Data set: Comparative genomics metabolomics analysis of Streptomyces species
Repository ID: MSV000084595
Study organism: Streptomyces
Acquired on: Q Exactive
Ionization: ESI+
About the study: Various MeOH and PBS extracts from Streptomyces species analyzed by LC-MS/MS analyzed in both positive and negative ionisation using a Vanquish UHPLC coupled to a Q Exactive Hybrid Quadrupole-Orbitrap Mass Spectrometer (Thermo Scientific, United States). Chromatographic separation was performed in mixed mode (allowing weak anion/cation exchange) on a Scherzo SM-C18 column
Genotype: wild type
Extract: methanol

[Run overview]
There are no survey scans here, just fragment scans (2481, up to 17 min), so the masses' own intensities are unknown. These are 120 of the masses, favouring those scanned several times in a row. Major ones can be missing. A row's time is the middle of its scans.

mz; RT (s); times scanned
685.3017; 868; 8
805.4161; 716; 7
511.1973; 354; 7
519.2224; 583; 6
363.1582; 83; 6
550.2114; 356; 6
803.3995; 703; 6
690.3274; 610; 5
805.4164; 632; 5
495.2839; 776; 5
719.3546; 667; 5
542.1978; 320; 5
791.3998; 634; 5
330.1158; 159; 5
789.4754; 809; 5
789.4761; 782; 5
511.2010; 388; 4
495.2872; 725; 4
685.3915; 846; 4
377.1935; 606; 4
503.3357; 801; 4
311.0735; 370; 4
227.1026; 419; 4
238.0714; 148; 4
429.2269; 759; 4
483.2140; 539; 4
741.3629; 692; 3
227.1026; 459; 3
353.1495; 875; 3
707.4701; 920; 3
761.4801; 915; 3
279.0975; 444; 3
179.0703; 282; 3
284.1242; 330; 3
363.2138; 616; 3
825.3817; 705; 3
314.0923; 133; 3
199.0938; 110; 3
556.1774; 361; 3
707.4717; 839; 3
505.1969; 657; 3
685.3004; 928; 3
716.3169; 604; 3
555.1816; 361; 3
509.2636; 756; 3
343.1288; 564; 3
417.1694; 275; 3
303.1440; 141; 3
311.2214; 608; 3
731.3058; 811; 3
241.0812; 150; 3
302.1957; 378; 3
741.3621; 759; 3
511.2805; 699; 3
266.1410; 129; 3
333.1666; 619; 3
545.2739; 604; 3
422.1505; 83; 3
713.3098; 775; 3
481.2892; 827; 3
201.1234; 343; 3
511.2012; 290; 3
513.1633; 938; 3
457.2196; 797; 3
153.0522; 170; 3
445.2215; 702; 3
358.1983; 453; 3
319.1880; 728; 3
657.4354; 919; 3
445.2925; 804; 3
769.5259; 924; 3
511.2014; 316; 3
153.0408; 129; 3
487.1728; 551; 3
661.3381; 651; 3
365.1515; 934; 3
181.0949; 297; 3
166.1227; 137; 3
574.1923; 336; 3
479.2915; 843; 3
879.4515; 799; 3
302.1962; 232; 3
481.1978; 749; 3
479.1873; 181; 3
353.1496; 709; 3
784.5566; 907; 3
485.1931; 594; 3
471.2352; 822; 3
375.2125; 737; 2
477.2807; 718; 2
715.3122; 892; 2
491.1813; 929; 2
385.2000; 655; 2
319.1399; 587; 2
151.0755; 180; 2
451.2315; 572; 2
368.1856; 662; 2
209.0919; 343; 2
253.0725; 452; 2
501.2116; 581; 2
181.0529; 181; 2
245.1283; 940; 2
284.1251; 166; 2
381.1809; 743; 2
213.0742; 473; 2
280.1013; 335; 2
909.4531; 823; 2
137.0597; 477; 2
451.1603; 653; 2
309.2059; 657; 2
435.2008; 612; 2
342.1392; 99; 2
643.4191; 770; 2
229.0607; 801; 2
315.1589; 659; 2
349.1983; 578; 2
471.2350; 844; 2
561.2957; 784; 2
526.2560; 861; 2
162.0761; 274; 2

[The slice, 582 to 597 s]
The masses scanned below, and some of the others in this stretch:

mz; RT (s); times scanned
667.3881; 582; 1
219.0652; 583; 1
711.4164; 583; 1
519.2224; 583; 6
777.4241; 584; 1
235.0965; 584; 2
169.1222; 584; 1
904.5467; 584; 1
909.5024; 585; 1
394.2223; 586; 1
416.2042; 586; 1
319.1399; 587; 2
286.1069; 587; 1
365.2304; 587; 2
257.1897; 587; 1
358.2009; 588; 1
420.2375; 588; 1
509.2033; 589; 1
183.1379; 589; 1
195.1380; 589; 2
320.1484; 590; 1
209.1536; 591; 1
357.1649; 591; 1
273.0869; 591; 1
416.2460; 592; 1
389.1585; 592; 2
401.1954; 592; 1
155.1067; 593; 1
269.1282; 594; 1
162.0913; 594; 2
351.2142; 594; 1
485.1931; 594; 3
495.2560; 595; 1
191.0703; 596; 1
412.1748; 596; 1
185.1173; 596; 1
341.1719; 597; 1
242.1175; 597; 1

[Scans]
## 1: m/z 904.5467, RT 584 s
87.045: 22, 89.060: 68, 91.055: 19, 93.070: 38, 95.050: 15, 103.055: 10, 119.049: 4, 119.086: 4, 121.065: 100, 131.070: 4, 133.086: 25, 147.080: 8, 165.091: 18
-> [M+NH4]+ of C42H78O19; best candidate, uncertain: OCCOCCOCCOCCOCCOCCOCCOCCOCCOCCOCCOCCOCCOCCOCCOCCOCCOCCOc1ccccc1.
Fragment ions:
m/z 165.091 C10H13O2+
m/z 147.080 C10H11O+
m/z 133.086 C6H13O3+
m/z 131.070 C6H11O3+
m/z 121.065 C8H9O+
m/z 119.086 C9H11+
m/z 119.049 C8H7O+
m/z 103.055 C8H7+
m/z 95.050 C6H7O+
m/z 93.070 C7H9+
m/z 91.055 C7H7+
m/z 89.060 C4H9O2+
m/z 87.045 C4H7O2+
Ranked candidates for C42H78O19 [M+NH4]+:
63% OCCOCCOCCOCCOCCOCCOCCOCCOCCOCCOCCOCCOCCOCCOCCOCCOCCOCCOc1ccccc1
37% other

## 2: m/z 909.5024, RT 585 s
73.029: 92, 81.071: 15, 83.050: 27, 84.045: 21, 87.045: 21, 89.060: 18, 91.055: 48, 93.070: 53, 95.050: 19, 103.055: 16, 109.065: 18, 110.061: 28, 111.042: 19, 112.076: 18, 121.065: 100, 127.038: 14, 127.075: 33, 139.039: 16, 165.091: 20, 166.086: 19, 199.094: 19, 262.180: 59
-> Elutes with scan 1, and together they fit one molecule, C42H78O19, as [M+NH4]+ there and [M+Na]+ here. Without that clue: Small ions: 139.039 C7H7O3+, 127.075 C7H11O2+, 121.065 C8H9O+, 112.076 C6H10NO+, 110.061 C6H8NO+, 109.065 C7H9O+, 103.055 C8H7+, 95.050 C6H7O+, 93.070 C7H9+, 91.055 C7H7+, 89.060 C4H9O2+, 87.045 C4H7O2+, 84.045 C4H6NO+, 83.050 C5H7O+. Possible markers: 91.055 (benzyl or tropylium), 89.060 (polyethylene glycol unit), 84.045 (glutamate or glutamine fragment).

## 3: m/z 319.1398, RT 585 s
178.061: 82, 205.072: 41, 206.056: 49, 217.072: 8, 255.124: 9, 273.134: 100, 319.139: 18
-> Likely formula C15H18N4O4 ([M+H]+, ion C15H19N4O4+).
Fragment ions:
m/z 319.139 C15H19N4O4+ precursor
m/z 273.134 C14H17N4O2+ (CH2O2 lost)
m/z 255.124 C14H15N4O+ (CH2O2 + H2O lost)
m/z 217.072 C10H9N4O2+
m/z 206.056 C9H8N3O3+
m/z 205.072 C9H9N4O2+
m/z 178.061 C8H8N3O2+

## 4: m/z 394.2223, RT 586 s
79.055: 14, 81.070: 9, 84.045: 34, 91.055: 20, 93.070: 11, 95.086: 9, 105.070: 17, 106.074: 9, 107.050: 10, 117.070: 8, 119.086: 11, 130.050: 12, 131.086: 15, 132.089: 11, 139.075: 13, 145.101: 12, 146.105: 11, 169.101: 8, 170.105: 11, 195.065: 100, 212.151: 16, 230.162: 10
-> Tentative composition C21H32NO6+.
Fragment ions:
m/z 195.065 C10H11O4+
m/z 169.101 C13H13+
m/z 145.101 C11H13+
m/z 139.075 C8H11O2+
m/z 131.086 C10H11+
m/z 130.050 C5H8NO3+
m/z 119.086 C9H11+
m/z 117.070 C9H9+
m/z 107.050 C7H7O+
m/z 105.070 C8H9+
m/z 95.086 C7H11+
m/z 93.070 C7H9+
m/z 91.055 C7H7+
m/z 84.045 C4H6NO+
m/z 81.070 C6H9+
m/z 79.055 C6H7+

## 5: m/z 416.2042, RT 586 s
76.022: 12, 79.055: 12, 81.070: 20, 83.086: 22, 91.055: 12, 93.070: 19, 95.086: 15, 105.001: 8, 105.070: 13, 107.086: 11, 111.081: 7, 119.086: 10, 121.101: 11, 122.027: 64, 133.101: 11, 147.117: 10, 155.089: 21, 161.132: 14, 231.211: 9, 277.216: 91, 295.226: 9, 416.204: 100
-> Tentative composition C21H31NNaO6+. Another ion of the same compound would help confirm this.
Fragment ions:
m/z 416.204 C21H31NNaO6+ precursor
m/z 295.226 C18H31O3+
m/z 277.216 C18H29O2+
m/z 231.211 C17H27+
m/z 161.132 C12H17+
m/z 147.117 C11H15+
m/z 133.101 C10H13+
m/z 121.101 C9H13+
m/z 119.086 C9H11+
m/z 111.081 C7H11O+
m/z 107.086 C8H11+
m/z 105.070 C8H9+
m/z 95.086 C7H11+
m/z 93.070 C7H9+
m/z 91.055 C7H7+
m/z 83.086 C6H11+
m/z 81.070 C6H9+
m/z 79.055 C6H7+

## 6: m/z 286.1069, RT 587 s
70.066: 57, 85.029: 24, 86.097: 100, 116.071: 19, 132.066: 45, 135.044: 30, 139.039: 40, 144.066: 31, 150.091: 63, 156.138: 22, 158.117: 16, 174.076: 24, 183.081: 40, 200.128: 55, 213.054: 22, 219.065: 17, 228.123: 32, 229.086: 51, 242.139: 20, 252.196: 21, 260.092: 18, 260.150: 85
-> Small ions: 158.117 C8H16NO2+, 150.091 C9H12NO+, 144.066 C6H10NO3+, 139.039 C7H7O3+, 132.066 C5H10NO3+, 116.071 C5H10NO2+, 86.097 C5H12N+, 85.029 C4H5O2+.

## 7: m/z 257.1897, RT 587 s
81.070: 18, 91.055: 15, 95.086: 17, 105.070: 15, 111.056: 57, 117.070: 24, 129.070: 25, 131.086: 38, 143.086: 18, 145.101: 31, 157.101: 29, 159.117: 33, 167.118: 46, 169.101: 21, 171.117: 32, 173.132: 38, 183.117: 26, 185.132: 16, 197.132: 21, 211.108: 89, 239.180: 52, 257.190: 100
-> Losses from the precursor: H2O to 239.180. Small ions: 173.132 C13H17+, 171.117 C13H15+, 169.101 C13H13+, 159.117 C12H15+, 157.101 C12H13+, 145.101 C11H13+, 143.086 C11H11+, 131.086 C10H11+, 129.070 C10H9+, 117.070 C9H9+, 105.070 C8H9+, 95.086 C7H11+, 91.055 C7H7+, 81.070 C6H9+. Possible markers: 91.055 (benzyl or tropylium).

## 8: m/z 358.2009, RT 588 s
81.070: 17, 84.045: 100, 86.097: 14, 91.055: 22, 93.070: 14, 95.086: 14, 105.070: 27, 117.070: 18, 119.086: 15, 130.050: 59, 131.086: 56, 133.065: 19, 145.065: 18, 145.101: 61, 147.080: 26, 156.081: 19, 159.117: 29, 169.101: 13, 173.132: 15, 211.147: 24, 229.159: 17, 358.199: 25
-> Tentative composition C21H28NO4+.
Fragment ions:
m/z 358.199 C21H28NO4+ precursor
m/z 229.159 C16H21O+
m/z 173.132 C13H17+
m/z 169.101 C13H13+
m/z 159.117 C12H15+
m/z 156.081 C11H10N+
m/z 147.080 C10H11O+
m/z 145.101 C11H13+
m/z 145.065 C10H9O+
m/z 133.065 C9H9O+
m/z 131.086 C10H11+
m/z 130.050 C5H8NO3+
m/z 119.086 C9H11+
m/z 117.070 C9H9+
m/z 105.070 C8H9+
m/z 95.086 C7H11+
m/z 93.070 C7H9+
m/z 91.055 C7H7+
m/z 86.097 C5H12N+
m/z 84.045 C4H6NO+
m/z 81.070 C6H9+

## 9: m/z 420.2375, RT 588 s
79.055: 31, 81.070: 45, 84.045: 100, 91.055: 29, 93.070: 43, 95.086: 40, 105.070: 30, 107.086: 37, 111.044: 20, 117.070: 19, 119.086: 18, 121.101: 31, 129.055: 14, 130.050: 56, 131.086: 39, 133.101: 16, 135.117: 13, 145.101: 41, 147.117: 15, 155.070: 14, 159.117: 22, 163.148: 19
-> Likely formula C23H33NO6 ([M+H]+, ion C23H34NO6+).
Fragment ions:
m/z 163.148 C12H19+
m/z 159.117 C12H15+
m/z 155.070 C8H11O3+
m/z 147.117 C11H15+
m/z 145.101 C11H13+
m/z 135.117 C10H15+
m/z 133.101 C10H13+
m/z 131.086 C10H11+
m/z 130.050 C5H8NO3+
m/z 129.055 C6H9O3+
m/z 121.101 C9H13+
m/z 119.086 C9H11+
m/z 117.070 C9H9+
m/z 111.044 C6H7O2+
m/z 107.086 C8H11+
m/z 105.070 C8H9+
m/z 95.086 C7H11+
m/z 93.070 C7H9+
m/z 91.055 C7H7+
m/z 84.045 C4H6NO+
m/z 81.070 C6H9+
m/z 79.055 C6H7+
Ranked candidates for C23H33NO6 [M+H]+:
10% Strophanthidin oxime, CC12CCC3C(CCC4(O)CC(O)CCC34C=NO)C1(O)CCC2C1=COC(=O)C1
8% CC12CCC3C(CCC4(O)CC(O)CCC34C=NO)C1(O)CCC2C1=CC(=O)OC1
82% other

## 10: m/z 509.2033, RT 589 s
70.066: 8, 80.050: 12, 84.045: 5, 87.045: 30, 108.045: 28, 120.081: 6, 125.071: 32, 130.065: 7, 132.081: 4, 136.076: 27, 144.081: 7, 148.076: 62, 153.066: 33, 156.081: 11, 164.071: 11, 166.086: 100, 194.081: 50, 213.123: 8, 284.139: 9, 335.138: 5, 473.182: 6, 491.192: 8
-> Small ions: 156.081 C11H10N+, 153.066 C7H9N2O2+, 148.076 C9H10NO+, 144.081 C10H10N+, 136.076 C8H10NO+, 130.065 C9H8N+, 125.071 C6H9N2O+, 120.081 C8H10N+, 108.045 C6H6NO+, 87.045 C4H7O2+, 80.050 C5H6N+. Possible markers: 136.076 (tyrosine immonium). Formula candidates: C26H29N4O7+ 0.44.

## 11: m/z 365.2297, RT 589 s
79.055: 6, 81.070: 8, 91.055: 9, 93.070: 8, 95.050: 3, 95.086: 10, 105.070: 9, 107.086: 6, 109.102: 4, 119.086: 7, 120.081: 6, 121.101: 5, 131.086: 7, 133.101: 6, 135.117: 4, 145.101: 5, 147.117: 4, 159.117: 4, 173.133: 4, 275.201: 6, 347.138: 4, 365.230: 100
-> Small ions: 173.133 C13H17+, 159.117 C12H15+, 147.117 C11H15+, 145.101 C11H13+, 135.117 C10H15+, 133.101 C10H13+, 131.086 C10H11+, 121.101 C9H13+, 120.081 C8H10N+, 119.086 C9H11+, 109.102 C8H13+, 107.086 C8H11+, 105.070 C8H9+, 95.086 C7H11+, 95.050 C6H7O+, 93.070 C7H9+, 91.055 C7H7+, 81.070 C6H9+, 79.055 C6H7+. Possible markers: 120.081 (phenylalanine immonium), 91.055 (benzyl or tropylium).

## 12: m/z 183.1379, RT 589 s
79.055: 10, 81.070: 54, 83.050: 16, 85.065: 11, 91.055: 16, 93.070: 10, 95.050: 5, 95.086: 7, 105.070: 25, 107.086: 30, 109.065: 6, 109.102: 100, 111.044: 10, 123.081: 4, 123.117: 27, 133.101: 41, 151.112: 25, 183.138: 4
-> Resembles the [M+H-H2O]+ spectrum of 3-hydroxy-4-decenoic acid (CCCCCC=CC(O)CC(=O)O, m/z 169.1223); the precursor differs by +CH2. That gives C11H19O2+. Likely change: one more CH2 (methylated form or homolog). The formula is firmer than the structure.
Fragment ions:
m/z 183.138 C11H19O2+ precursor
m/z 151.112 C10H15O+ (CH4O lost)
m/z 133.101 C10H13+
m/z 123.117 C9H15+ (C2H4O2 lost)
m/z 123.081 C8H11O+ (C3H8O lost)
m/z 111.044 C6H7O2+ (C5H12 lost)
m/z 109.102 C8H13+ (C3H6O2 lost)
m/z 109.065 C7H9O+ (C4H10O lost)
m/z 107.086 C8H11+ (C3H8O2 lost)
m/z 105.070 C8H9+
m/z 95.086 C7H11+ (C4H8O2 lost)
m/z 95.050 C6H7O+ (C5H12O lost)
m/z 93.070 C7H9+ (C4H10O2 lost)
m/z 91.055 C7H7+
m/z 85.065 C5H9O+ (C6H10O lost)
m/z 83.050 C5H7O+
m/z 81.070 C6H9+
m/z 79.055 C6H7+

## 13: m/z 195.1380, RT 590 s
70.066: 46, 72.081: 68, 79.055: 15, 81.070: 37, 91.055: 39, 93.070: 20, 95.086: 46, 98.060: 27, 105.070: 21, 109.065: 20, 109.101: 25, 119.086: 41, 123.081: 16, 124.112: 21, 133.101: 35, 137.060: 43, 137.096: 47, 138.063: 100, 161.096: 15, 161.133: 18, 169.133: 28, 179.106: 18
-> Small ions: 161.133 C12H17+, 137.096 C9H13O+, 133.101 C10H13+, 124.112 C8H14N+, 123.081 C8H11O+, 119.086 C9H11+, 109.101 C8H13+, 109.065 C7H9O+, 105.070 C8H9+, 95.086 C7H11+, 93.070 C7H9+, 91.055 C7H7+, 81.070 C6H9+. Possible markers: 91.055 (benzyl or tropylium).

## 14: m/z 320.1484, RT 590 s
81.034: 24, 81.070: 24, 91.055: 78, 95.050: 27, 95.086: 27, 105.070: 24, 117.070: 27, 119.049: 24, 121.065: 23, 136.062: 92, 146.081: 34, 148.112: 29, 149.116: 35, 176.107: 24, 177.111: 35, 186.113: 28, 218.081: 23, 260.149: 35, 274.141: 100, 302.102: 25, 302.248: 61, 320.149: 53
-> Losses from the precursor: C8H13NO5 to 117.070. Small ions: 146.081 C6H12NO3+, 136.062 C5H6N5+, 121.065 C8H9O+, 117.070 C9H9+, 105.070 C8H9+, 95.086 C7H11+, 95.050 C6H7O+, 91.055 C7H7+, 81.070 C6H9+, 81.034 C5H5O+. Possible markers: 136.062 (protonated adenine), 91.055 (benzyl or tropylium).

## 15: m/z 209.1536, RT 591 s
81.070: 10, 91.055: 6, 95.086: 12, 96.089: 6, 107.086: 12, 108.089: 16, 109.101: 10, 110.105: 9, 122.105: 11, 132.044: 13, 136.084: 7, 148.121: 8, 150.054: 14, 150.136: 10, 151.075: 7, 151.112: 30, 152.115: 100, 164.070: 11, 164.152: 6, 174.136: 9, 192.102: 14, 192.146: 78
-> Likely formula C13H20O2 ([M+H]+, ion C13H21O2+). Some main peaks are unassigned, so the spectrum may be mixed.

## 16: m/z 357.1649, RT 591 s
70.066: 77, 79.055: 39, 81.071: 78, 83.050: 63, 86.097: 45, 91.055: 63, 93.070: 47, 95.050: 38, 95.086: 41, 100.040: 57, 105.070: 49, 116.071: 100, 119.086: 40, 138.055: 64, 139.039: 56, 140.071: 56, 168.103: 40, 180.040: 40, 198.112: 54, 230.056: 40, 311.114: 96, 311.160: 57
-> Losses from the precursor: CH2O2 to 311.160. Small ions: 168.103 C9H14NO2+, 140.071 C7H10NO2+, 139.039 C7H7O3+, 138.055 C7H8NO2+, 119.086 C9H11+, 116.071 C5H10NO2+, 105.070 C8H9+, 100.040 C4H6NO2+, 95.086 C7H11+, 95.050 C6H7O+, 93.070 C7H9+, 91.055 C7H7+, 86.097 C5H12N+, 83.050 C5H7O+. Possible markers: 91.055 (benzyl or tropylium), 86.097 (leucine or isoleucine immonium).

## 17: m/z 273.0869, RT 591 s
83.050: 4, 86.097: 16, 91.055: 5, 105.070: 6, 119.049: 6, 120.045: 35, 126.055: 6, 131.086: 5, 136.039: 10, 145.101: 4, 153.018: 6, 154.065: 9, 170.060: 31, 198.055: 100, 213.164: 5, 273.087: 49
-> Likely formula C14H12N2O4 ([M+H]+, ion C14H13N2O4+).
Fragment ions:
m/z 273.087 C14H13N2O4+ precursor
m/z 198.055 C12H8NO2+ (C2H5NO2 lost)
m/z 170.060 C11H8NO+
m/z 154.065 C11H8N+
m/z 153.018 C7H5O4+
m/z 145.101 C11H13+
m/z 136.039 C7H6NO2+
m/z 131.086 C10H11+
m/z 126.055 C6H8NO2+
m/z 120.045 C7H6NO+
m/z 119.049 C8H7O+
m/z 105.070 C8H9+
m/z 91.055 C7H7+
m/z 83.050 C5H7O+

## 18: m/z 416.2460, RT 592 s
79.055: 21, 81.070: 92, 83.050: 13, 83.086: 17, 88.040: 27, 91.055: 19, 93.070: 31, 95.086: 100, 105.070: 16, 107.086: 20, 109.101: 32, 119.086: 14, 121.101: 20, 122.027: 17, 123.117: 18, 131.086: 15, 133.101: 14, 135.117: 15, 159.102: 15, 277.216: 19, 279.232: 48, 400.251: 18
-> Tentative composition C21H38NO5S+.
Fragment ions:
m/z 279.232 C18H31O2+
m/z 277.216 C18H29O2+
m/z 159.102 C8H15O3+
m/z 135.117 C10H15+
m/z 133.101 C10H13+
m/z 131.086 C10H11+
m/z 123.117 C9H15+
m/z 122.027 C3H8NO2S+
m/z 121.101 C9H13+
m/z 119.086 C9H11+
m/z 109.101 C8H13+
m/z 107.086 C8H11+
m/z 105.070 C8H9+
m/z 95.086 C7H11+
m/z 93.070 C7H9+
m/z 91.055 C7H7+
m/z 88.040 C3H6NO2+
m/z 83.086 C6H11+
m/z 83.050 C5H7O+
m/z 81.070 C6H9+
m/z 79.055 C6H7+

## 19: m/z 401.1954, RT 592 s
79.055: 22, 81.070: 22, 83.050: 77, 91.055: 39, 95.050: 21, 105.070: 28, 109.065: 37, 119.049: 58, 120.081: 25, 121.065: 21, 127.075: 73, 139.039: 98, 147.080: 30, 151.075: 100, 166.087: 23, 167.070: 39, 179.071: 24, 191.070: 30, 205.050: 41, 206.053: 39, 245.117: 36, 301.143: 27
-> Small ions: 166.087 C9H12NO2+, 139.039 C7H7O3+, 127.075 C7H11O2+, 121.065 C8H9O+, 120.081 C8H10N+, 109.065 C7H9O+, 105.070 C8H9+, 95.050 C6H7O+, 91.055 C7H7+, 83.050 C5H7O+, 81.070 C6H9+. Possible markers: 120.081 (phenylalanine immonium), 91.055 (benzyl or tropylium).

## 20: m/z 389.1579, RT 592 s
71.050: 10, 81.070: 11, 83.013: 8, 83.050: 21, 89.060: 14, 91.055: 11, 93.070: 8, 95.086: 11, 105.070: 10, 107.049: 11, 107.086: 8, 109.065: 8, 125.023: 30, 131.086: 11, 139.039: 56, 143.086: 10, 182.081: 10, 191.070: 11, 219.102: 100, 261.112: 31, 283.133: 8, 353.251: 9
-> Small ions: 143.086 C11H11+, 139.039 C7H7O3+, 131.086 C10H11+, 125.023 C6H5O3+, 109.065 C7H9O+, 107.086 C8H11+, 107.049 C7H7O+, 105.070 C8H9+, 95.086 C7H11+, 93.070 C7H9+, 91.055 C7H7+, 89.060 C4H9O2+, 83.050 C5H7O+, 83.013 C4H3O2+, 81.070 C6H9+.

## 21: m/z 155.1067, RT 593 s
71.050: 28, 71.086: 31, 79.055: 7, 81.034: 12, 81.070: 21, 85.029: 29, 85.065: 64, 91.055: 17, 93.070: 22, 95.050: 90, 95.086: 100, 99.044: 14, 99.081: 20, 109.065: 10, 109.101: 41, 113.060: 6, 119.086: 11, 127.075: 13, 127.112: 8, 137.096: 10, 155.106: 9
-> Likely formula C9H14O2 ([M+H]+, ion C9H15O2+).
Fragment ions:
m/z 155.106 C9H15O2+ precursor
m/z 137.096 C9H13O+ (H2O lost)
m/z 127.112 C8H15O+ (CO lost)
m/z 127.075 C7H11O2+ (C2H4 lost)
m/z 119.086 C9H11+ (2 H2O lost)
m/z 113.060 C6H9O2+ (C3H6 lost)
m/z 109.101 C8H13+ (CH2O2 lost)
m/z 109.065 C7H9O+ (C2H6O lost)
m/z 99.081 C6H11O+ (C3H4O lost)
m/z 99.044 C5H7O2+ (C4H8 lost)
m/z 95.086 C7H11+ (C2H4O2 lost)
m/z 95.050 C6H7O+ (C3H8O lost)
m/z 93.070 C7H9+ (C2H6O2 lost)
m/z 91.055 C7H7+
m/z 85.065 C5H9O+ (C4H6O lost)
m/z 85.029 C4H5O2+ (C5H10 lost)
m/z 81.070 C6H9+ (C3H6O2 lost)
m/z 81.034 C5H5O+ (C4H10O lost)
m/z 79.055 C6H7+ (C3H8O2 lost)
m/z 71.086 C5H11+ (C4H4O2 lost)
m/z 71.050 C4H7O+ (C5H8O lost)

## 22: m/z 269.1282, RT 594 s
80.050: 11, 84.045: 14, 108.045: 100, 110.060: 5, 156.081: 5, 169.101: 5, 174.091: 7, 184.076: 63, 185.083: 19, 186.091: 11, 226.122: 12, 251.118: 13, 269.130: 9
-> Reads as calcium adduct ion (CaC10H24NO3Na+).

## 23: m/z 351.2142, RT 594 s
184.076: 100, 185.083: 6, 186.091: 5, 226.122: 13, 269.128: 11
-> Not annotated.

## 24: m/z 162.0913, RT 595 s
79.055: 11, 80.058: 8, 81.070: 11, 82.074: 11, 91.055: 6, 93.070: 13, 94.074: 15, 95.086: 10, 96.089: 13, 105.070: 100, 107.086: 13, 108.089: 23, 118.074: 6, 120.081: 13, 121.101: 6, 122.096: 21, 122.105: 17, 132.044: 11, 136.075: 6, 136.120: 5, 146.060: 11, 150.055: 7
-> Likely formula C10H11NO ([M+H]+, ion C10H12NO+).
Fragment ions:
m/z 146.060 C9H8NO+ (CH4 lost)
m/z 136.075 C8H10NO+ (C2H2 lost)
m/z 132.044 C8H6NO+ (C2H6 lost)
m/z 120.081 C8H10N+ (C2H2O lost)
m/z 107.086 C8H11+ (C2HNO lost)
m/z 105.070 C8H9+ (C2H3NO lost)
m/z 95.086 C7H11+ (C3HNO lost)
m/z 93.070 C7H9+ (C3H3NO lost)
m/z 91.055 C7H7+ (C3H5NO lost)
m/z 81.070 C6H9+ (C4H3NO lost)
m/z 79.055 C6H7+ (C4H5NO lost)

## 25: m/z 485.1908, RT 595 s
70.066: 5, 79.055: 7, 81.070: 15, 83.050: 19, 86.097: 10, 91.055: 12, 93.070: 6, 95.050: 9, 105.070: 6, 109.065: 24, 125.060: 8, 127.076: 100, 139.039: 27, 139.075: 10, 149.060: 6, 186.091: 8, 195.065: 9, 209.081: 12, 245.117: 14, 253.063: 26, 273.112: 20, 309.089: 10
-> Small ions: 139.039 C7H7O3+, 127.076 C7H11O2+, 125.060 C7H9O2+, 109.065 C7H9O+, 105.070 C8H9+, 95.050 C6H7O+, 93.070 C7H9+, 91.055 C7H7+, 86.097 C5H12N+, 83.050 C5H7O+, 81.070 C6H9+.

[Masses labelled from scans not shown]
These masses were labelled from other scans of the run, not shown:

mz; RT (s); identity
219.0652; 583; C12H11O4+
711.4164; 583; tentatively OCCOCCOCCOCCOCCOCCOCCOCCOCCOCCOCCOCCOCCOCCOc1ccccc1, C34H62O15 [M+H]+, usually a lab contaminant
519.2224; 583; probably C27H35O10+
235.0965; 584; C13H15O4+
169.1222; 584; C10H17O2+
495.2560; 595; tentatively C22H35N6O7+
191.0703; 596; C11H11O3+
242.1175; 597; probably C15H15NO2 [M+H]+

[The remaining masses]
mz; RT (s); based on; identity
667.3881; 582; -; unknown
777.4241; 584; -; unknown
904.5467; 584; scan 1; tentatively OCCOCCOCCOCCOCCOCCOCCOCCOCCOCCOCCOCCOCCOCCOCCOCCOCCOCCOc1ccccc1, C42H78O19 [M+NH4]+, usually a lab contaminant
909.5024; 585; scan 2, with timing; probably [M+Na]+ of the molecule that gives 904.5467 (C42H78O19), usually a lab contaminant
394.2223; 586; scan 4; tentatively C21H32NO6+
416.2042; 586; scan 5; tentatively C21H31NNaO6+
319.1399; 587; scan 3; probably C15H18N4O4 [M+H]+
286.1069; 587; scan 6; unknown
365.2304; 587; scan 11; unknown
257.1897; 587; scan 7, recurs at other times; unknown (perhaps background, or a peak's tail)
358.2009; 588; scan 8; tentatively C21H28NO4+
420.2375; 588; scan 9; probably C23H33NO6 [M+H]+
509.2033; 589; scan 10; unknown
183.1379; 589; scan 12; C11H19O2+
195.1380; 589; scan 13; unknown
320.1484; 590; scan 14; unknown
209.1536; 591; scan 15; probably C13H20O2 [M+H]+ (the spectrum may be mixed)
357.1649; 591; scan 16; unknown
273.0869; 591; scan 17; probably C14H12N2O4 [M+H]+
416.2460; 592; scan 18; tentatively C21H38NO5S+
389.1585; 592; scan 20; unknown
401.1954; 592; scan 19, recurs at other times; unknown (perhaps background, or a peak's tail)
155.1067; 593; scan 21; probably C9H14O2 [M+H]+
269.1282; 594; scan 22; probably a calcium adduct ion
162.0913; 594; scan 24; probably C10H11NO [M+H]+
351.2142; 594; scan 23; unknown
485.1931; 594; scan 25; unknown
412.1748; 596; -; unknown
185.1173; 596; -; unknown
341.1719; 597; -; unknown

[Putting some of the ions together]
- At 584 s, 2 masses probably come from one molecule, tentatively OCCOCCOCCOCCOCCOCCOCCOCCOCCOCCOCCOCCOCCOCCOCCOCCOCCOCCOc1ccccc1 (C42H78O19), usually a lab contaminant: 904.5467 [M+NH4]+ and 909.5024 [M+Na]+.